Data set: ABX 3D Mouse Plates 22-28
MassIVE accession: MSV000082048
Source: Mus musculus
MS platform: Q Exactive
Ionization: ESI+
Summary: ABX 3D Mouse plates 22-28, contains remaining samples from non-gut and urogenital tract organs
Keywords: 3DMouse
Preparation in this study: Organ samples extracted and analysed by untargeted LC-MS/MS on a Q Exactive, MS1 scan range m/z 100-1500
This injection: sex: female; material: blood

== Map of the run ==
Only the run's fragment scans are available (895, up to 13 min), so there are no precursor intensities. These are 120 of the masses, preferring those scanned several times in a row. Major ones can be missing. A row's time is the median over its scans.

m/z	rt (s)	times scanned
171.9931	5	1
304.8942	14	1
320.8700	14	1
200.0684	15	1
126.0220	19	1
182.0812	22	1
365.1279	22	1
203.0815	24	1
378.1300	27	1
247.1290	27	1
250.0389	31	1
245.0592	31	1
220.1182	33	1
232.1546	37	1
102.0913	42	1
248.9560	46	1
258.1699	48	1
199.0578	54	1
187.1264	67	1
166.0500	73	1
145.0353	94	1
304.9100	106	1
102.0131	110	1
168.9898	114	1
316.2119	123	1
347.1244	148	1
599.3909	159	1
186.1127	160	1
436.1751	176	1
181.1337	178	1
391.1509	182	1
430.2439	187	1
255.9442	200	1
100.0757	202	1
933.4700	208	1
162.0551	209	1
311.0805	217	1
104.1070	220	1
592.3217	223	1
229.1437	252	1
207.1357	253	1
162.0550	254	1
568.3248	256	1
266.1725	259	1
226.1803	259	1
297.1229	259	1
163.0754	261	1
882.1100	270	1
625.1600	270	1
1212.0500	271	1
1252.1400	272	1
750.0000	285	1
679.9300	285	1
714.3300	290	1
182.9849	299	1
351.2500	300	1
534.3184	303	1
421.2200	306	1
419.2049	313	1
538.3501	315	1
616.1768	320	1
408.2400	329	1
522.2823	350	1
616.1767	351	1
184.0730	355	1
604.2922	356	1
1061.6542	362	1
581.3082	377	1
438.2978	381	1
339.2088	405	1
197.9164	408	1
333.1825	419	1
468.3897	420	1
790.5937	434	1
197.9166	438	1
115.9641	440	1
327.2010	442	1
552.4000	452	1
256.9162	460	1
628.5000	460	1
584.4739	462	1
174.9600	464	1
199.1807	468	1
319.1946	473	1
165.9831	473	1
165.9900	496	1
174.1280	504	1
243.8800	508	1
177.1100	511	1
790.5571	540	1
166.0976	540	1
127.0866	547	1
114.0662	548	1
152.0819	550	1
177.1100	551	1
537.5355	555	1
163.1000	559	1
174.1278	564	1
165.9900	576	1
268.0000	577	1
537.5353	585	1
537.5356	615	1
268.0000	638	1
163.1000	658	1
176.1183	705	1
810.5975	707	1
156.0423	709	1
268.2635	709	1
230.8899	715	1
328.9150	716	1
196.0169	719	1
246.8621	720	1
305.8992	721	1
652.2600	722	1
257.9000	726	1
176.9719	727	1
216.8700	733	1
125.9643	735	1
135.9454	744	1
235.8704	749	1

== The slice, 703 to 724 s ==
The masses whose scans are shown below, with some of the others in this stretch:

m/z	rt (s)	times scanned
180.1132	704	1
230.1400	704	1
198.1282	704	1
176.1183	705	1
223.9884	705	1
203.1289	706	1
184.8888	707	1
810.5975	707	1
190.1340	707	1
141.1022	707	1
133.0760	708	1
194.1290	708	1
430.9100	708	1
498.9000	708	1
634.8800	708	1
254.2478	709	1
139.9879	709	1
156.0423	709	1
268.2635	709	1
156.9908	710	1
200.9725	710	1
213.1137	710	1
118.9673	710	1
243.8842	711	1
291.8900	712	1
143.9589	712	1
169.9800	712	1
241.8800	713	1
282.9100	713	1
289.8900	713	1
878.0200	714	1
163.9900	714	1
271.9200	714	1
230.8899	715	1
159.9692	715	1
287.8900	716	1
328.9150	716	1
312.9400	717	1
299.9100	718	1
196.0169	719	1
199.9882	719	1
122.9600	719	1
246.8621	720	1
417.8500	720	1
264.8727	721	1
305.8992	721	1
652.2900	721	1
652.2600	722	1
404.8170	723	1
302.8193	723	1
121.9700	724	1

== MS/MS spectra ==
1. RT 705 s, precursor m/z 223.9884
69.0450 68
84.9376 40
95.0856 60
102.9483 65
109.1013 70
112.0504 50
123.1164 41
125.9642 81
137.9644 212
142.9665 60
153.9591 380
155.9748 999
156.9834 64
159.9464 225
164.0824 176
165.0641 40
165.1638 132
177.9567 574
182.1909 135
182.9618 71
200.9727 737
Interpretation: Reads as inorganic or metal-containing ion.

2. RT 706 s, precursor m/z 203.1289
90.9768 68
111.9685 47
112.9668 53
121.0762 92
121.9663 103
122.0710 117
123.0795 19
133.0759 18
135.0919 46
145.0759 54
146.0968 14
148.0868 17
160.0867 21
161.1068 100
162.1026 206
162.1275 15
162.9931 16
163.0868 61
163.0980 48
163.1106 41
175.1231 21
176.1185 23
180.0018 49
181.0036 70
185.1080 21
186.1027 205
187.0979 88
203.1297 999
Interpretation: The ion is C11H15N4+. This scan alone may not settle the call.
Assigned peaks:
m/z 203.1297 C11H15N4+ precursor
m/z 187.0979 C10H11N4+ loss of CH4
m/z 186.1027 C11H12N3+ loss of NH3
m/z 176.1185 C10H14N3+ loss of HCN
m/z 163.1106 C9H13N3+•
m/z 163.0980 C8H11N4+ loss of C3H4
m/z 162.1026 C9H12N3+ loss of C2H3N
m/z 161.1068 C10H13N2+ loss of CH2N2
m/z 160.0867 C9H10N3+ loss of C2H5N
m/z 148.0868 C8H10N3+ loss of C3H5N
m/z 146.0968 C10H12N+ loss of CH3N3
m/z 145.0759 C9H9N2+ loss of C2H6N2
m/z 135.0919 C8H11N2+ loss of C3H4N2
m/z 133.0759 C8H9N2+ loss of C3H6N2
m/z 122.0710 C6H8N3+ loss of C5H7N
m/z 121.0762 C7H9N2+ loss of C4H6N2

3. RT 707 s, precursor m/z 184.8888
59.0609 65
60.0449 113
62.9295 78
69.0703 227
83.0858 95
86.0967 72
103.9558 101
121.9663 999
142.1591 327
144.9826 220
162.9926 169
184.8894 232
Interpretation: Unknown.

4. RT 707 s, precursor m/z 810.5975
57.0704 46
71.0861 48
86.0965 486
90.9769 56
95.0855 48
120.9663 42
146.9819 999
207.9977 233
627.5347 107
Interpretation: Best ion formula, uncertain: C46H85NO8P+. This scan alone may not settle the call. Some main peaks are unassigned, so the spectrum may be mixed.

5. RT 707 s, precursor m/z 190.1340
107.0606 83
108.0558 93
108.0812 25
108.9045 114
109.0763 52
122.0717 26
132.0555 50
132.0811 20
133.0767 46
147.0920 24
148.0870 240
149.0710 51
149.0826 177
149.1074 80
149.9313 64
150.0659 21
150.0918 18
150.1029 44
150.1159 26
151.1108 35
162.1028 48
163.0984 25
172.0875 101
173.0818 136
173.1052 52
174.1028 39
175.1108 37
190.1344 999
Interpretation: Best ion formula, uncertain: C11H16N3+. This scan alone may not settle the call.
Assigned peaks:
m/z 190.1344 C11H16N3+ precursor
m/z 175.1108 C10H13N3+•
m/z 174.1028 C10H12N3+ loss of CH4
m/z 162.1028 C9H12N3+ loss of C2H4
m/z 151.1108 C8H13N3+•
m/z 150.1159 C9H14N2+•
m/z 150.1029 C8H12N3+ loss of C3H4
m/z 149.1074 C9H13N2+ loss of C2H3N
m/z 148.0870 C8H10N3+ loss of C3H6
m/z 147.0920 C9H11N2+ loss of C2H5N
m/z 133.0767 C8H9N2+ loss of C3H7N
m/z 132.0811 C9H10N+ loss of C2H6N2
m/z 132.0555 C7H6N3+ loss of C4H10
m/z 122.0717 C6H8N3+ loss of C5H8
m/z 109.0763 C6H9N2+ loss of C5H7N
m/z 108.0812 C7H10N+ loss of C4H6N2
m/z 108.0558 C5H6N3+ loss of C6H10
m/z 107.0606 C6H7N2+ loss of C5H9N

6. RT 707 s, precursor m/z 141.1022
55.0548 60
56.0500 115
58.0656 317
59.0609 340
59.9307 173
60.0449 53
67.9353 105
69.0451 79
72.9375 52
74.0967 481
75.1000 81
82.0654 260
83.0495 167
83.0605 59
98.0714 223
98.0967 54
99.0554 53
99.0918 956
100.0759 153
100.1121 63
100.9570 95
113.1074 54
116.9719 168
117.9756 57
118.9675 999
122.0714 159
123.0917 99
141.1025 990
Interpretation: Ion C7H13N2O+, likely [M+H]+ of C7H12N2O; structure open.
Assigned peaks:
m/z 141.1025 C7H13N2O+ precursor
m/z 123.0917 C7H11N2+ loss of H2O
m/z 113.1074 C6H13N2+ loss of CO
m/z 100.0759 C5H10NO+ loss of C2H3N
m/z 99.0918 C5H11N2+ loss of C2H2O
m/z 99.0554 C4H7N2O+ loss of C3H6
m/z 98.0967 C6H12N+ loss of HNCO
m/z 83.0605 C4H7N2+ loss of C3H6O
m/z 83.0495 C5H7O+ loss of C2H6N2
m/z 82.0654 C5H8N+ loss of C2H5NO
m/z 74.0967 C4H12N+ loss of C3HNO
m/z 69.0451 C3H5N2+ loss of C4H8O
m/z 60.0449 C2H6NO+ loss of C5H7N
m/z 59.0609 C2H7N2+ loss of C5H6O
m/z 58.0656 C3H8N+ loss of C4H5NO
m/z 56.0500 C3H6N+ loss of C4H7NO
m/z 55.0548 C4H7+ loss of C3H6N2O

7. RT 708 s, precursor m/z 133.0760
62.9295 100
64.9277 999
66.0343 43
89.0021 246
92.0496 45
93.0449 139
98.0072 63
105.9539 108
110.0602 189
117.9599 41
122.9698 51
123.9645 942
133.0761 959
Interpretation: Best ion formula, uncertain: C8H9N2+. This spectrum alone may not be enough to confirm it. Some main peaks are unassigned, so the spectrum may be mixed.

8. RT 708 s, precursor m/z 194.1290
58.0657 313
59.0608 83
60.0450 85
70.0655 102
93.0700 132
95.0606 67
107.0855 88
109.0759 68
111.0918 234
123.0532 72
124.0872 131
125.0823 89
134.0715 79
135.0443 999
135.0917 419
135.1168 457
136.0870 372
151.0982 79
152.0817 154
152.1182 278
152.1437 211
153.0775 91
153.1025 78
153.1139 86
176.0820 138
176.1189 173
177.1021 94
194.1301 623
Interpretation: Ion C10H16N3O+, likely [M+H]+ of C10H15N3O; structure open.
Assigned peaks:
m/z 194.1301 C10H16N3O+ precursor
m/z 177.1021 C10H13N2O+ loss of NH3
m/z 176.1189 C10H14N3+ loss of H2O
m/z 153.1025 C8H13N2O+ loss of C2H3N
m/z 152.1182 C8H14N3+ loss of C2H2O
m/z 152.0817 C7H10N3O+ loss of C3H6
m/z 136.0870 C7H10N3+ loss of C3H6O
m/z 135.0917 C8H11N2+ loss of C2H5NO
m/z 134.0715 C7H8N3+ loss of C3H8O
m/z 124.0872 C6H10N3+ loss of C4H6O
m/z 111.0918 C6H11N2+ loss of C4H5NO
m/z 109.0759 C6H9N2+ loss of C4H7NO
m/z 107.0855 C8H11+ loss of C2H5N3O
m/z 95.0606 C5H7N2+ loss of C5H9NO
m/z 93.0700 C7H9+ loss of C3H7N3O
m/z 70.0655 C4H8N+ loss of C6H8N2O
m/z 60.0450 C2H6NO+ loss of C8H10N2
m/z 59.0608 C2H7N2+ loss of C8H9NO
m/z 58.0657 C3H8N+ loss of C7H8N2O

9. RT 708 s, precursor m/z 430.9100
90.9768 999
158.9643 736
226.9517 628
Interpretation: Reads as salt cluster ion.

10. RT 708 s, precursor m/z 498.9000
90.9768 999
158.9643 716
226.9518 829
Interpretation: Reads as salt cluster ion.

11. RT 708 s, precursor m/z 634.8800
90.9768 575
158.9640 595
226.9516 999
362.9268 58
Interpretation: Reads as salt cluster ion.

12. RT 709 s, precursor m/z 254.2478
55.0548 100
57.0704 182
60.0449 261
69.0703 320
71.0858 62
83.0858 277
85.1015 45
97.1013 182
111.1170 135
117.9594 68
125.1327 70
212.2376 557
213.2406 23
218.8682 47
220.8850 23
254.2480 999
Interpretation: Ion C16H32NO+, likely [M+H]+ of C16H31NO; structure open.
Assigned peaks:
m/z 254.2480 C16H32NO+ precursor
m/z 212.2376 C14H30N+ loss of C2H2O
m/z 125.1327 C9H17+ loss of C7H15NO
m/z 111.1170 C8H15+ loss of C8H17NO
m/z 97.1013 C7H13+ loss of C9H19NO
m/z 85.1015 C6H13+ loss of C10H19NO
m/z 83.0858 C6H11+ loss of C10H21NO
m/z 71.0858 C5H11+ loss of C11H21NO
m/z 69.0703 C5H9+ loss of C11H23NO
m/z 60.0449 C2H6NO+ loss of C14H26
m/z 57.0704 C4H9+ loss of C12H23NO
m/z 55.0548 C4H7+ loss of C12H25NO

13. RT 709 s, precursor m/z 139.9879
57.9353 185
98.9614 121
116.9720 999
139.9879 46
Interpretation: Reads as inorganic or metal-containing ion. This scan alone may not settle the call.

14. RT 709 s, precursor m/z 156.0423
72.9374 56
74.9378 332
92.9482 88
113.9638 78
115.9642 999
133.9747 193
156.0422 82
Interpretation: Reads as inorganic or metal-containing ion.

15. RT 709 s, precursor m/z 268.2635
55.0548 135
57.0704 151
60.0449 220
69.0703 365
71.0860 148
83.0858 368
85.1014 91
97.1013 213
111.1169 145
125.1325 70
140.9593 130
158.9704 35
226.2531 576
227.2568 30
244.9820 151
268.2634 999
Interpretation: Ion C17H34NO+, likely [M+H]+ of C17H33NO; structure open.
Ranked candidates for C17H33NO [M+H]+:
N-[(E)-pentadec-2-enyl]acetamide, CCCCCCCCCCCCC=CCNC(C)=O (0.26)
not listed (0.74)
Assigned peaks:
m/z 268.2634 C17H34NO+ precursor
m/z 226.2531 C15H32N+ loss of C2H2O
m/z 125.1325 C9H17+ loss of C8H17NO
m/z 111.1169 C8H15+ loss of C9H19NO
m/z 97.1013 C7H13+ loss of C10H21NO
m/z 85.1014 C6H13+ loss of C11H21NO
m/z 83.0858 C6H11+ loss of C11H23NO
m/z 71.0860 C5H11+ loss of C12H23NO
m/z 69.0703 C5H9+ loss of C12H25NO
m/z 60.0449 C2H6NO+
m/z 57.0704 C4H9+
m/z 55.0548 C4H7+

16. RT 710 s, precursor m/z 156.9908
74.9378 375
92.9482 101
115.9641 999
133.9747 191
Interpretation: Reads as inorganic or metal-containing ion.

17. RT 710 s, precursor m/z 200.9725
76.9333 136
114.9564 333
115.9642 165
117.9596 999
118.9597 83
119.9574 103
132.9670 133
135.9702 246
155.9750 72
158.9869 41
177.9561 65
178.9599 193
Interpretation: Reads as inorganic or metal-containing ion.

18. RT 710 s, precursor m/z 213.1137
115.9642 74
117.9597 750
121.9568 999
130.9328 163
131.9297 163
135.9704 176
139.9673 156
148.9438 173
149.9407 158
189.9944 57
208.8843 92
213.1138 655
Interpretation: Reads as inorganic or metal-containing ion. This scan alone may not settle the call.

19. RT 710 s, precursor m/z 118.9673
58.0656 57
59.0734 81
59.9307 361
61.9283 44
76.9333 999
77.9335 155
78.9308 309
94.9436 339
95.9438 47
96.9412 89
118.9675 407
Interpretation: Reads as inorganic or metal-containing ion.

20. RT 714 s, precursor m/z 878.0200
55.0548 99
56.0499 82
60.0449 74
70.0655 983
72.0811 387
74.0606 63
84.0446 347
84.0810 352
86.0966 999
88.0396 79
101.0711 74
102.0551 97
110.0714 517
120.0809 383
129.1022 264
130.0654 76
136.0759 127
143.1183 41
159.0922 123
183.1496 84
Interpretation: Low-mass fragments fit 159.0922 C10H11N2+, 136.0759 C8H10NO+, 130.0654 C9H8N+, 129.1022 C6H13N2O+, 120.0809 C8H10N+, 110.0714 C5H8N3+, 102.0551 C4H8NO2+, 101.0711 C4H9N2O+, 88.0396 C3H6NO2+, 86.0966 C5H12N+, 84.0810 C5H10N+, 84.0446 C4H6NO+, 74.0606 C3H8NO+, 72.0811 C4H10N+, 70.0655 C4H8N+, 60.0449 C2H6NO+, 56.0499 C3H6N+, 55.0548 C4H7+. Possible markers: 120.0809 (phenylalanine immonium), 110.0714 (histidine immonium), 86.0966 (leucine or isoleucine immonium).

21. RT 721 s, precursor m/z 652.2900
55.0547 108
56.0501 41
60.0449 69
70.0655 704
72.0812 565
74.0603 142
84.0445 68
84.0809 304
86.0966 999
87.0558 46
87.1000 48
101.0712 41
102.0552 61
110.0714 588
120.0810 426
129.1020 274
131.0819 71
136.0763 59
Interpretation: Low-mass fragments fit 136.0763 C8H10NO+, 131.0819 C5H11N2O2+, 129.1020 C6H13N2O+, 120.0810 C8H10N+, 110.0714 C5H8N3+, 102.0552 C4H8NO2+, 86.0966 C5H12N+, 84.0809 C5H10N+, 84.0445 C4H6NO+, 74.0603 C3H8NO+, 72.0812 C4H10N+, 70.0655 C4H8N+, 60.0449 C2H6NO+, 55.0547 C4H7+. Possible markers: 120.0810 (phenylalanine immonium), 110.0714 (histidine immonium), 86.0966 (leucine or isoleucine immonium).

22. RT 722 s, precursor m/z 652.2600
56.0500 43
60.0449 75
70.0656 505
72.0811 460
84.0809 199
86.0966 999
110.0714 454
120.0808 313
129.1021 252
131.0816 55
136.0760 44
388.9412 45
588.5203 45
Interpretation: Low-mass fragments fit 131.0816 C5H11N2O2+, 129.1021 C6H13N2O+, 120.0808 C8H10N+, 110.0714 C5H8N3+, 86.0966 C5H12N+, 84.0809 C5H10N+, 72.0811 C4H10N+, 70.0656 C4H8N+, 60.0449 C2H6NO+. Possible markers: 120.0808 (phenylalanine immonium), 110.0714 (histidine immonium), 86.0966 (leucine or isoleucine immonium).

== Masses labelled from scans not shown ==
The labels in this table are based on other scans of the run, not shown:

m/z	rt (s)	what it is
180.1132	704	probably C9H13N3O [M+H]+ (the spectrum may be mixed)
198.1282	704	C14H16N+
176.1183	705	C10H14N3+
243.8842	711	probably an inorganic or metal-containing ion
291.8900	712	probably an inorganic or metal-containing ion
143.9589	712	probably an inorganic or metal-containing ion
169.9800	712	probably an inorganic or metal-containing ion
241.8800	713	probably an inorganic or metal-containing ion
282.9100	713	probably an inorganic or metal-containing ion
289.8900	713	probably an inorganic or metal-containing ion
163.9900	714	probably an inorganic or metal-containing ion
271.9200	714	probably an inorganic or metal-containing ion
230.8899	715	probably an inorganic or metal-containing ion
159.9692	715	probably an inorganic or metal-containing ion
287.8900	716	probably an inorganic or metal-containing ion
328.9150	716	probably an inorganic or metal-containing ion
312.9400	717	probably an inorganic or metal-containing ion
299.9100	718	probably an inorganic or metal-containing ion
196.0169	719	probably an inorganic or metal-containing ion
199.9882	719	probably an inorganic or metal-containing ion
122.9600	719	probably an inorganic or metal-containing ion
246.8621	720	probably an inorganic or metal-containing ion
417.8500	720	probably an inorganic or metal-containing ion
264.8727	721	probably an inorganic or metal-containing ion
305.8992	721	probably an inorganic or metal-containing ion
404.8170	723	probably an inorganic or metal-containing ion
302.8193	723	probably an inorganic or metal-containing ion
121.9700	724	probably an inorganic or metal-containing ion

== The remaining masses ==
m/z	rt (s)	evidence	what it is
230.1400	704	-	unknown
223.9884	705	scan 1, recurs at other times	probably an inorganic or metal-containing ion (perhaps background, or a peak's tail)
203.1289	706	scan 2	probably C11H15N4+
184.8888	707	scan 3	unknown
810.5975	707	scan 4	tentatively C46H85NO8P+ (the spectrum may be mixed)
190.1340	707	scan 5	tentatively C11H16N3+
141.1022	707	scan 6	probably C7H12N2O [M+H]+
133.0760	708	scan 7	tentatively C8H9N2+ (the spectrum may be mixed)
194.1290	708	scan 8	probably C10H15N3O [M+H]+
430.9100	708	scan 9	probably a salt cluster ion
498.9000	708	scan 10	probably a salt cluster ion
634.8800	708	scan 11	probably a salt cluster ion
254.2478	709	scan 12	probably C16H31NO [M+H]+
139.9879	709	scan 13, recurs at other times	probably an inorganic or metal-containing ion (perhaps background, or a peak's tail)
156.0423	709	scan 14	probably an inorganic or metal-containing ion
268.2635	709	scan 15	probably C17H33NO [M+H]+
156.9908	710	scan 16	probably an inorganic or metal-containing ion
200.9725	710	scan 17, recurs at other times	probably an inorganic or metal-containing ion (perhaps background, or a peak's tail)
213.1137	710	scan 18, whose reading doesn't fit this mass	unknown
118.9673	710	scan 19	probably an inorganic or metal-containing ion
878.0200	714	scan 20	unknown
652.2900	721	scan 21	unknown
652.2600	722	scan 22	unknown